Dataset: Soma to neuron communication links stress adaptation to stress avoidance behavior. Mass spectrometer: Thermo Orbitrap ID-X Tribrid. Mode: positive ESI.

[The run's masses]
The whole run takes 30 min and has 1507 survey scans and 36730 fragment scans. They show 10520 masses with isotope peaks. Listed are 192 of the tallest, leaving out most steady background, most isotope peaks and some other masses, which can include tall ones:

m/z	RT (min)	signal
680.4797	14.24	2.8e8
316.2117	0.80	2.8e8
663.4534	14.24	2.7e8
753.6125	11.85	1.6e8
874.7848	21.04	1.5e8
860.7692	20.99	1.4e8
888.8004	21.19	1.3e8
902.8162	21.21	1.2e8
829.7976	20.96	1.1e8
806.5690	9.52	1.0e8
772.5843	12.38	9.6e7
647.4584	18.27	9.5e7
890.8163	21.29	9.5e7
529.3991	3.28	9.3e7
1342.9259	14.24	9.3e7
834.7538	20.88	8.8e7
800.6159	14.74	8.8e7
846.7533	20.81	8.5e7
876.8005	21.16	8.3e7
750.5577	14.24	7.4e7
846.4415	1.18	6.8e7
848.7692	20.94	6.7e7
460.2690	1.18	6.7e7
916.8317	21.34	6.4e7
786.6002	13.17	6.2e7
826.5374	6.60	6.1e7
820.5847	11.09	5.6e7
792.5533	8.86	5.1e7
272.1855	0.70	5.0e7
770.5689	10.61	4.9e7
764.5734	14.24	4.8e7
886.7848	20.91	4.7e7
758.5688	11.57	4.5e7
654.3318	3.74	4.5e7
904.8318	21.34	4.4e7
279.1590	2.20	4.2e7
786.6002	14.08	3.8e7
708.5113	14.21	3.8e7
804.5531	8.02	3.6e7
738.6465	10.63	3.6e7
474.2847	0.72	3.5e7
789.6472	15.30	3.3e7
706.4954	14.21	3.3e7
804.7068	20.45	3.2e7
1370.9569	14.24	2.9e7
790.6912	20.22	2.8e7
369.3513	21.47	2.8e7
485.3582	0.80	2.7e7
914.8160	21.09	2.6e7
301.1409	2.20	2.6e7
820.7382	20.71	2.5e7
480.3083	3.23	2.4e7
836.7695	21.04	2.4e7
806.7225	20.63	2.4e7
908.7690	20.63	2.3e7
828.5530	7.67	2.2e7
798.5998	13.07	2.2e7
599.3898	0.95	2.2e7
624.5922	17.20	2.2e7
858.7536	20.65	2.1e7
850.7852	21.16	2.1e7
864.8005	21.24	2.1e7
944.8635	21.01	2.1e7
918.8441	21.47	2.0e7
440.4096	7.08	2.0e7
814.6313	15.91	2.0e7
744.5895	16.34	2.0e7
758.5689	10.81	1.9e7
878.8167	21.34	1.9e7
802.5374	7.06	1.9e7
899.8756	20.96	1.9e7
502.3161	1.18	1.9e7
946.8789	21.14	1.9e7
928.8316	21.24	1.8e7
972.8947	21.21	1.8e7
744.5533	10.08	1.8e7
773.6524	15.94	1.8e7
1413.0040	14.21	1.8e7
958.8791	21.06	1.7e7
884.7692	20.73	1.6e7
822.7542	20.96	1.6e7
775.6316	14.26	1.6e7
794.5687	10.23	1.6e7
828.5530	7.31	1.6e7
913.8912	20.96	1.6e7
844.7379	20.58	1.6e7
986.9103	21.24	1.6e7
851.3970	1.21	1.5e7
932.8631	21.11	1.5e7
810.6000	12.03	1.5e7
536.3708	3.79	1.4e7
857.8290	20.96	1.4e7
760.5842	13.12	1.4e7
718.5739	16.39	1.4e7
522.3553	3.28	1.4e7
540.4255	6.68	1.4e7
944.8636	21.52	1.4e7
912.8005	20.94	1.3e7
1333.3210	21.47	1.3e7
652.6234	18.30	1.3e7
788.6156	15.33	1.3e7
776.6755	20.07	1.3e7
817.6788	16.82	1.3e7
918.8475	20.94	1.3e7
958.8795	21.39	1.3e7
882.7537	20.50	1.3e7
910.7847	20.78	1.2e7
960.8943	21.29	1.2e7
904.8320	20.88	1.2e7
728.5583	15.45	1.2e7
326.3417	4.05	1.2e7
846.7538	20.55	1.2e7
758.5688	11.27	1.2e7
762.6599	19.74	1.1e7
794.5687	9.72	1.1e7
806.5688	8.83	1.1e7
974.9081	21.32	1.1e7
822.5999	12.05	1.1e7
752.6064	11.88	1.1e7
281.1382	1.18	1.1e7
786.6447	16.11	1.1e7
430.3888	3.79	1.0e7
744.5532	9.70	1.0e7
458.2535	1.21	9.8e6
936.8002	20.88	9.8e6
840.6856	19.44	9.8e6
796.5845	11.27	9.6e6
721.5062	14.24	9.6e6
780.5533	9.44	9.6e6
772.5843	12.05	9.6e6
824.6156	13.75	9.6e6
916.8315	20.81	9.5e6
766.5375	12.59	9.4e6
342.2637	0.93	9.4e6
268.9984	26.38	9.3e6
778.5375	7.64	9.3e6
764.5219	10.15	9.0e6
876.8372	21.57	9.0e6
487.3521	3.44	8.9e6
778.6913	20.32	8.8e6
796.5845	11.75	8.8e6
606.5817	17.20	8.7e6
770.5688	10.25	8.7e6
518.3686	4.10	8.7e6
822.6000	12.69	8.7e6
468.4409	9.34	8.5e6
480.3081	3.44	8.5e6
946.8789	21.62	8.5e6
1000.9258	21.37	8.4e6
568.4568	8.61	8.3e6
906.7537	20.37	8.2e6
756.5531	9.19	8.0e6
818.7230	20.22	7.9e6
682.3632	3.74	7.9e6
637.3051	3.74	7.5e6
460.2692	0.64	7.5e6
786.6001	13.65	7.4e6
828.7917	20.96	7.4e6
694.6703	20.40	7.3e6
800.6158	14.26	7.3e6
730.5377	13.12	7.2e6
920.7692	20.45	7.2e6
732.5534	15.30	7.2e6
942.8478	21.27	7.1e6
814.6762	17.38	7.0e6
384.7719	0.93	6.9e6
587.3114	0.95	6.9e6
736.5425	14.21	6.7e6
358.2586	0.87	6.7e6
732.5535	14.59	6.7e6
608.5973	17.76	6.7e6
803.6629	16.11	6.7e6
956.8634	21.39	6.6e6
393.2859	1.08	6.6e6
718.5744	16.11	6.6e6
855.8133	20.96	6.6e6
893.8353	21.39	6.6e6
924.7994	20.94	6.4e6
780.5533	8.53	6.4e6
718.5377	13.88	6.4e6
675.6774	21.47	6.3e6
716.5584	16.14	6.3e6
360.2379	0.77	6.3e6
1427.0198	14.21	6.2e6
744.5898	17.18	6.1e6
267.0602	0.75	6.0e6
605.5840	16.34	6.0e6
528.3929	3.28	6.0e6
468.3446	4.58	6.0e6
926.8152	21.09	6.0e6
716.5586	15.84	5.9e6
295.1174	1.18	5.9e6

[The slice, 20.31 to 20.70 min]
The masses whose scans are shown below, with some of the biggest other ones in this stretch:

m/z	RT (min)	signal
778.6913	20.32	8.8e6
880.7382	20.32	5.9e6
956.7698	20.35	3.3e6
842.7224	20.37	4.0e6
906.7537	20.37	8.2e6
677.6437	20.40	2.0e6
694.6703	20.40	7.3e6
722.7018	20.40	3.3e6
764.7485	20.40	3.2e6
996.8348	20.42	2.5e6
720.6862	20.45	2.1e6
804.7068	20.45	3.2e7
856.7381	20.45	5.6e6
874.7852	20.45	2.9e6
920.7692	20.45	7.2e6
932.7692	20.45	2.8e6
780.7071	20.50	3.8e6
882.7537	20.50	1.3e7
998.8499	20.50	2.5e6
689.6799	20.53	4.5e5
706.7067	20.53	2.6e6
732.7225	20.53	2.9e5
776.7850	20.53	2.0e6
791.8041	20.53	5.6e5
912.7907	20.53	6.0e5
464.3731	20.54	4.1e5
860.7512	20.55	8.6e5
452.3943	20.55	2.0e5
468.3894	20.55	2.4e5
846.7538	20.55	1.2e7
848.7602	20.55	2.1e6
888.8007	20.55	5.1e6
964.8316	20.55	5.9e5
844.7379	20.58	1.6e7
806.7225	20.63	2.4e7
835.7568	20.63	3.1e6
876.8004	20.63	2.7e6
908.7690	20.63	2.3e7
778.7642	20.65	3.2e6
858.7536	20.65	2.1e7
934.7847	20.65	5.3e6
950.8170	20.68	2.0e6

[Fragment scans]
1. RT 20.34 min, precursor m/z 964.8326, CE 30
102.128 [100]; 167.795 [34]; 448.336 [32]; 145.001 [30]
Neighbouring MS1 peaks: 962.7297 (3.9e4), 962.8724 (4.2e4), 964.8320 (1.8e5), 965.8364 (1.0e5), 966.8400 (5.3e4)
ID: Ion formula probably C62H110NO6+. Class: Glycerolipids.

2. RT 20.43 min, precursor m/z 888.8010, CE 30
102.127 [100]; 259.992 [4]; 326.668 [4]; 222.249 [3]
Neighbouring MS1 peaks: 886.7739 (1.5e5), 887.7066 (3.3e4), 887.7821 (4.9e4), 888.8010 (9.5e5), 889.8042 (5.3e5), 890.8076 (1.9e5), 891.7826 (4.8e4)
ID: The ion is C56H106NO6+. Class: Glycerolipids.

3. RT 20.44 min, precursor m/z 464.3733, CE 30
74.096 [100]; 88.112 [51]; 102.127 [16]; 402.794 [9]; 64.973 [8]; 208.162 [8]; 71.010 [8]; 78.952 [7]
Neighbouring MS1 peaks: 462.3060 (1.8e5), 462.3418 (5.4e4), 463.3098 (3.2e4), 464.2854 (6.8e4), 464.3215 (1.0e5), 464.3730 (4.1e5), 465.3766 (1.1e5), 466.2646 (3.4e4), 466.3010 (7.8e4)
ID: The ion is C28H50NO4+.

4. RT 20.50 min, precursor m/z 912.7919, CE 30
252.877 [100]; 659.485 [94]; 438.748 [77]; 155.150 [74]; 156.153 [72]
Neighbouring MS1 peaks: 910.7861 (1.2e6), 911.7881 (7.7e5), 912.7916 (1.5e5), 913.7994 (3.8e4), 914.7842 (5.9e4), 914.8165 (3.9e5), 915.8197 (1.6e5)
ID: Ion formula probably C58H104NO6+. What was isolated is the M+2 isotope of that ion.

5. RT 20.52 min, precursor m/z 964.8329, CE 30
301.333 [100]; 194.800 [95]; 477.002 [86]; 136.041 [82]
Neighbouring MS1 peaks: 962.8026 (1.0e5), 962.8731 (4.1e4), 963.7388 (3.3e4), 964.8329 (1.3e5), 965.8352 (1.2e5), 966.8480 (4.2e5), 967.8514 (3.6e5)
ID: Ion formula probably C62H110NO6+. This scan alone may not settle the call. Some main peaks are unassigned, so the spectrum may be mixed.

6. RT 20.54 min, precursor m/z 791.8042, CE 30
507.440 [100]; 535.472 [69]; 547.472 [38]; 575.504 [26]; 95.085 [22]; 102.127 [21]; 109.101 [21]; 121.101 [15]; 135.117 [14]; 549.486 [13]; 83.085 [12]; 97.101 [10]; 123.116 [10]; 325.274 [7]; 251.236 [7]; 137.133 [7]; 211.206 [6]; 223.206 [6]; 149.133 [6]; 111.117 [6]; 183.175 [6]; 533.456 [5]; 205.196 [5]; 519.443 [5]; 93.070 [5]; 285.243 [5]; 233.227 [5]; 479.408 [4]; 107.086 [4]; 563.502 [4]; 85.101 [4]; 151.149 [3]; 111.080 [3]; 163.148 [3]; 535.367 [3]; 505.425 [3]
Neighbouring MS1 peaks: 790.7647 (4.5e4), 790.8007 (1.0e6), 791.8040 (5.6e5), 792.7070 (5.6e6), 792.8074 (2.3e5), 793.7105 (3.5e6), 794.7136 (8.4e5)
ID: Small ions: 135.117 C10H15+, 121.101 C9H13+, 109.101 C8H13+, 102.127 C6H16N+, 95.085 C7H11+.

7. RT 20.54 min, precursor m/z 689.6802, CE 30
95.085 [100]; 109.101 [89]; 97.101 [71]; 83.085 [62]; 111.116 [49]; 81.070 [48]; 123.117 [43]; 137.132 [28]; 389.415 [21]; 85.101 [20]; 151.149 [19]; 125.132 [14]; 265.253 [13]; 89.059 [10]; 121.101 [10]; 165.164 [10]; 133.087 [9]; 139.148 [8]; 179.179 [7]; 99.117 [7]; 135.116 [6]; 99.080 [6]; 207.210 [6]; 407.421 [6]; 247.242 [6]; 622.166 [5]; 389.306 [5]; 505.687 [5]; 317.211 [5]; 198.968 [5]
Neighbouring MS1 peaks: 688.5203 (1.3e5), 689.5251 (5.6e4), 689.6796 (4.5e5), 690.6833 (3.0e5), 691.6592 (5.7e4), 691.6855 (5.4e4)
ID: Ion formula probably C46H89O3+.

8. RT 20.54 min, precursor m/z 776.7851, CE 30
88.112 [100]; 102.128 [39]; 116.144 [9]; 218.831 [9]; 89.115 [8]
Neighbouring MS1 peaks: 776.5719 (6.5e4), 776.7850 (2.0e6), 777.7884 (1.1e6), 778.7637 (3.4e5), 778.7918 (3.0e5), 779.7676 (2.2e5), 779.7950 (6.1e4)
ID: Small ions: 116.144 C7H18N+, 102.128 C6H16N+, 88.112 C5H14N+.

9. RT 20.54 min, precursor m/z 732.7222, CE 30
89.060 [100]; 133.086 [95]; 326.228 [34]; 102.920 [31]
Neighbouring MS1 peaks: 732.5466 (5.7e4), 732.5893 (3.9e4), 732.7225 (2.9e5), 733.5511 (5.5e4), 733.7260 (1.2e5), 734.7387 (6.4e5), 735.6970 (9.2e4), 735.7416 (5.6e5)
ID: Ion formula probably C48H94NO3+. Another ion of the same compound would help confirm this.

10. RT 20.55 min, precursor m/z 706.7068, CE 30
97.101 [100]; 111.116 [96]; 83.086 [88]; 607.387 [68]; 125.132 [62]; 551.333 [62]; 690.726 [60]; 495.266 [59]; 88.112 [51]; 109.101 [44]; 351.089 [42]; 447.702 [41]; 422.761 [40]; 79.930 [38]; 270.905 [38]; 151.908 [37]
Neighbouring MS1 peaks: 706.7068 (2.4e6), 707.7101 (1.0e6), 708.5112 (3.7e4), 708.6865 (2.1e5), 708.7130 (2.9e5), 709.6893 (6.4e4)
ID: The ion is C46H92NO3+. This scan alone may not settle the call.

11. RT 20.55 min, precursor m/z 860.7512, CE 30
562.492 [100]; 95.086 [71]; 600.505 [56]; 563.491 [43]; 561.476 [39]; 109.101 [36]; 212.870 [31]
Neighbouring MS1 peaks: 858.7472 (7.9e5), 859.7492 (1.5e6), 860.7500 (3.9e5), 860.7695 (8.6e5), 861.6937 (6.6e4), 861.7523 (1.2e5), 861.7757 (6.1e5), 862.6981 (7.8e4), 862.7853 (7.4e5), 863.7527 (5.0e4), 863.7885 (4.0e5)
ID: Ion formula probably C54H100NO6+. What was isolated is the M+2 isotope of that ion. The spectrum may be mixed.

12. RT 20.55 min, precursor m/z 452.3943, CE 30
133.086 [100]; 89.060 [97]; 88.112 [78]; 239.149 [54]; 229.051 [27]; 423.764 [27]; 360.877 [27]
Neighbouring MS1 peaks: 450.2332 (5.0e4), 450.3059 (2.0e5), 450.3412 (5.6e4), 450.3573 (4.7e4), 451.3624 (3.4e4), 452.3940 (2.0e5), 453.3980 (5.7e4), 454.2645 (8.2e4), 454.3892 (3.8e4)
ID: Ion formula probably C24H54NO6+. Class: Organooxygen compounds.

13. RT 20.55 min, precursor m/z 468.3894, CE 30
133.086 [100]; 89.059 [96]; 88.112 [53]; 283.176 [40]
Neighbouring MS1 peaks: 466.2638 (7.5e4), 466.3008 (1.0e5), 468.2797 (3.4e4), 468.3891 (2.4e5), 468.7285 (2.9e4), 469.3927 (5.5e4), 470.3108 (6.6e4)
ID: Ion formula probably C24H54NO7+.

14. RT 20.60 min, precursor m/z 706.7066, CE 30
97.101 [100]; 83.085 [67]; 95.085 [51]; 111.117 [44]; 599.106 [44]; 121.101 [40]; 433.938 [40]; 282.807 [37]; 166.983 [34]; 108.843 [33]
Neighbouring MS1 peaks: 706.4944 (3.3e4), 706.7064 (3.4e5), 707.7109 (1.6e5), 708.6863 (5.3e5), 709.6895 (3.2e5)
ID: Ion formula probably C46H92NO3+.

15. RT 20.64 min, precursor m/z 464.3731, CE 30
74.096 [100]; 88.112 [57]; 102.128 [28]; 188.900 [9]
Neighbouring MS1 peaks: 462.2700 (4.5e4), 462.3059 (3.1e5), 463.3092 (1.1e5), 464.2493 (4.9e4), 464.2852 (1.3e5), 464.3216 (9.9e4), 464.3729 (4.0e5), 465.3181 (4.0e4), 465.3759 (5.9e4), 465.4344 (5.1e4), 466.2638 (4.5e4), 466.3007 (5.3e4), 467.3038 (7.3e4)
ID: The ion is C28H50NO4+.

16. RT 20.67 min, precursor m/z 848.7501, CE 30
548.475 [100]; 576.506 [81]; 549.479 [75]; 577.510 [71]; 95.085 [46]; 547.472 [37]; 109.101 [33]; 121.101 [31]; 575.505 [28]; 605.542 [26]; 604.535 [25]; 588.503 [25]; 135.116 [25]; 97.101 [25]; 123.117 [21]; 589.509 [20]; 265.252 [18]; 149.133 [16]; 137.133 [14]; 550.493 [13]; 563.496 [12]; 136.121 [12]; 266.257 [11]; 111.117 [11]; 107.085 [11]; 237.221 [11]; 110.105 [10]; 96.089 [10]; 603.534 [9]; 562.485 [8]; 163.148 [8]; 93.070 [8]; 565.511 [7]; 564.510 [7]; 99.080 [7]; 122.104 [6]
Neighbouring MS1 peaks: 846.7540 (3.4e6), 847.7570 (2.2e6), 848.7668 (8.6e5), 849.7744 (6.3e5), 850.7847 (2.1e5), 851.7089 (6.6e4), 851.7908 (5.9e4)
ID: Small ions: 121.101 C9H13+, 111.117 C8H15+, 109.101 C8H13+, 97.101 C7H13+, 95.085 C7H11+.

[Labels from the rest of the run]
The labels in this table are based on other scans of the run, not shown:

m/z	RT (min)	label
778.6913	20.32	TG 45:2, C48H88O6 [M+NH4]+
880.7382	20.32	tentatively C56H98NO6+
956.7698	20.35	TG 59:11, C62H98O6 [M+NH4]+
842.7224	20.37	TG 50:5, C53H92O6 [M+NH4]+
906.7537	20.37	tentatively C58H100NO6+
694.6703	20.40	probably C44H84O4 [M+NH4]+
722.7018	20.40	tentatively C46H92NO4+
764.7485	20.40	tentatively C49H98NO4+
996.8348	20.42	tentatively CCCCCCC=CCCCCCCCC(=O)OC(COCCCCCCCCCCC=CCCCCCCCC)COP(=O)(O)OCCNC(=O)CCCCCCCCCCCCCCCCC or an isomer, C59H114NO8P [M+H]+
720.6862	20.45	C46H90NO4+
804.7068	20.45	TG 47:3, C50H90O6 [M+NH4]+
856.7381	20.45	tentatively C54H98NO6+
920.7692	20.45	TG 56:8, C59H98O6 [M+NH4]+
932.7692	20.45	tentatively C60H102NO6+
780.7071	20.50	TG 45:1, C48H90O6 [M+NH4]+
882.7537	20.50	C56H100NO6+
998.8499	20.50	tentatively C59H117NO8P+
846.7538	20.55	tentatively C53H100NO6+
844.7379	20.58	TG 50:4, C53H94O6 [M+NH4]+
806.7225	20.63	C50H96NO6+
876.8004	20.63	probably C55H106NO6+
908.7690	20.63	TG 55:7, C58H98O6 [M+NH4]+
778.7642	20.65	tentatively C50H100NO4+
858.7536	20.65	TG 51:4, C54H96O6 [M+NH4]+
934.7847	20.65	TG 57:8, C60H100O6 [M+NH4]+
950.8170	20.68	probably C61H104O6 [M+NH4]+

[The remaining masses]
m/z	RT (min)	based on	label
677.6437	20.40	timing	probably [M+H]+ of the molecule that gives 694.6703 (C44H84O4)
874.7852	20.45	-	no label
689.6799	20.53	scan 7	tentatively C46H89O3+
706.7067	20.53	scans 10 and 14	probably C46H92NO3+
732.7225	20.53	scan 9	tentatively C48H94NO3+
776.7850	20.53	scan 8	no label
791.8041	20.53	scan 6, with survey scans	probably an isotope peak of 790.8006
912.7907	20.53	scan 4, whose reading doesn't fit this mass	no label
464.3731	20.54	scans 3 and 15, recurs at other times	C28H50NO4+ (perhaps background, or a peak's tail)
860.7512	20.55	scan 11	perhaps an isotope peak of C54H100NO6+
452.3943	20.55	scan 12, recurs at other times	tentatively C24H54NO6+ (perhaps background, or a peak's tail)
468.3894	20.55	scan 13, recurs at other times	tentatively C24H54NO7+ (perhaps background, or a peak's tail)
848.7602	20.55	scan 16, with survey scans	probably an isotope peak of 846.7538
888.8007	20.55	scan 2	C56H106NO6+
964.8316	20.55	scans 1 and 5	tentatively C62H110NO6+
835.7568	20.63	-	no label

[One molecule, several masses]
- At 20.40 min, 2 masses probably come from one molecule, C44H84O4: 694.6703 [M+NH4]+ and 677.6437 [M+H]+.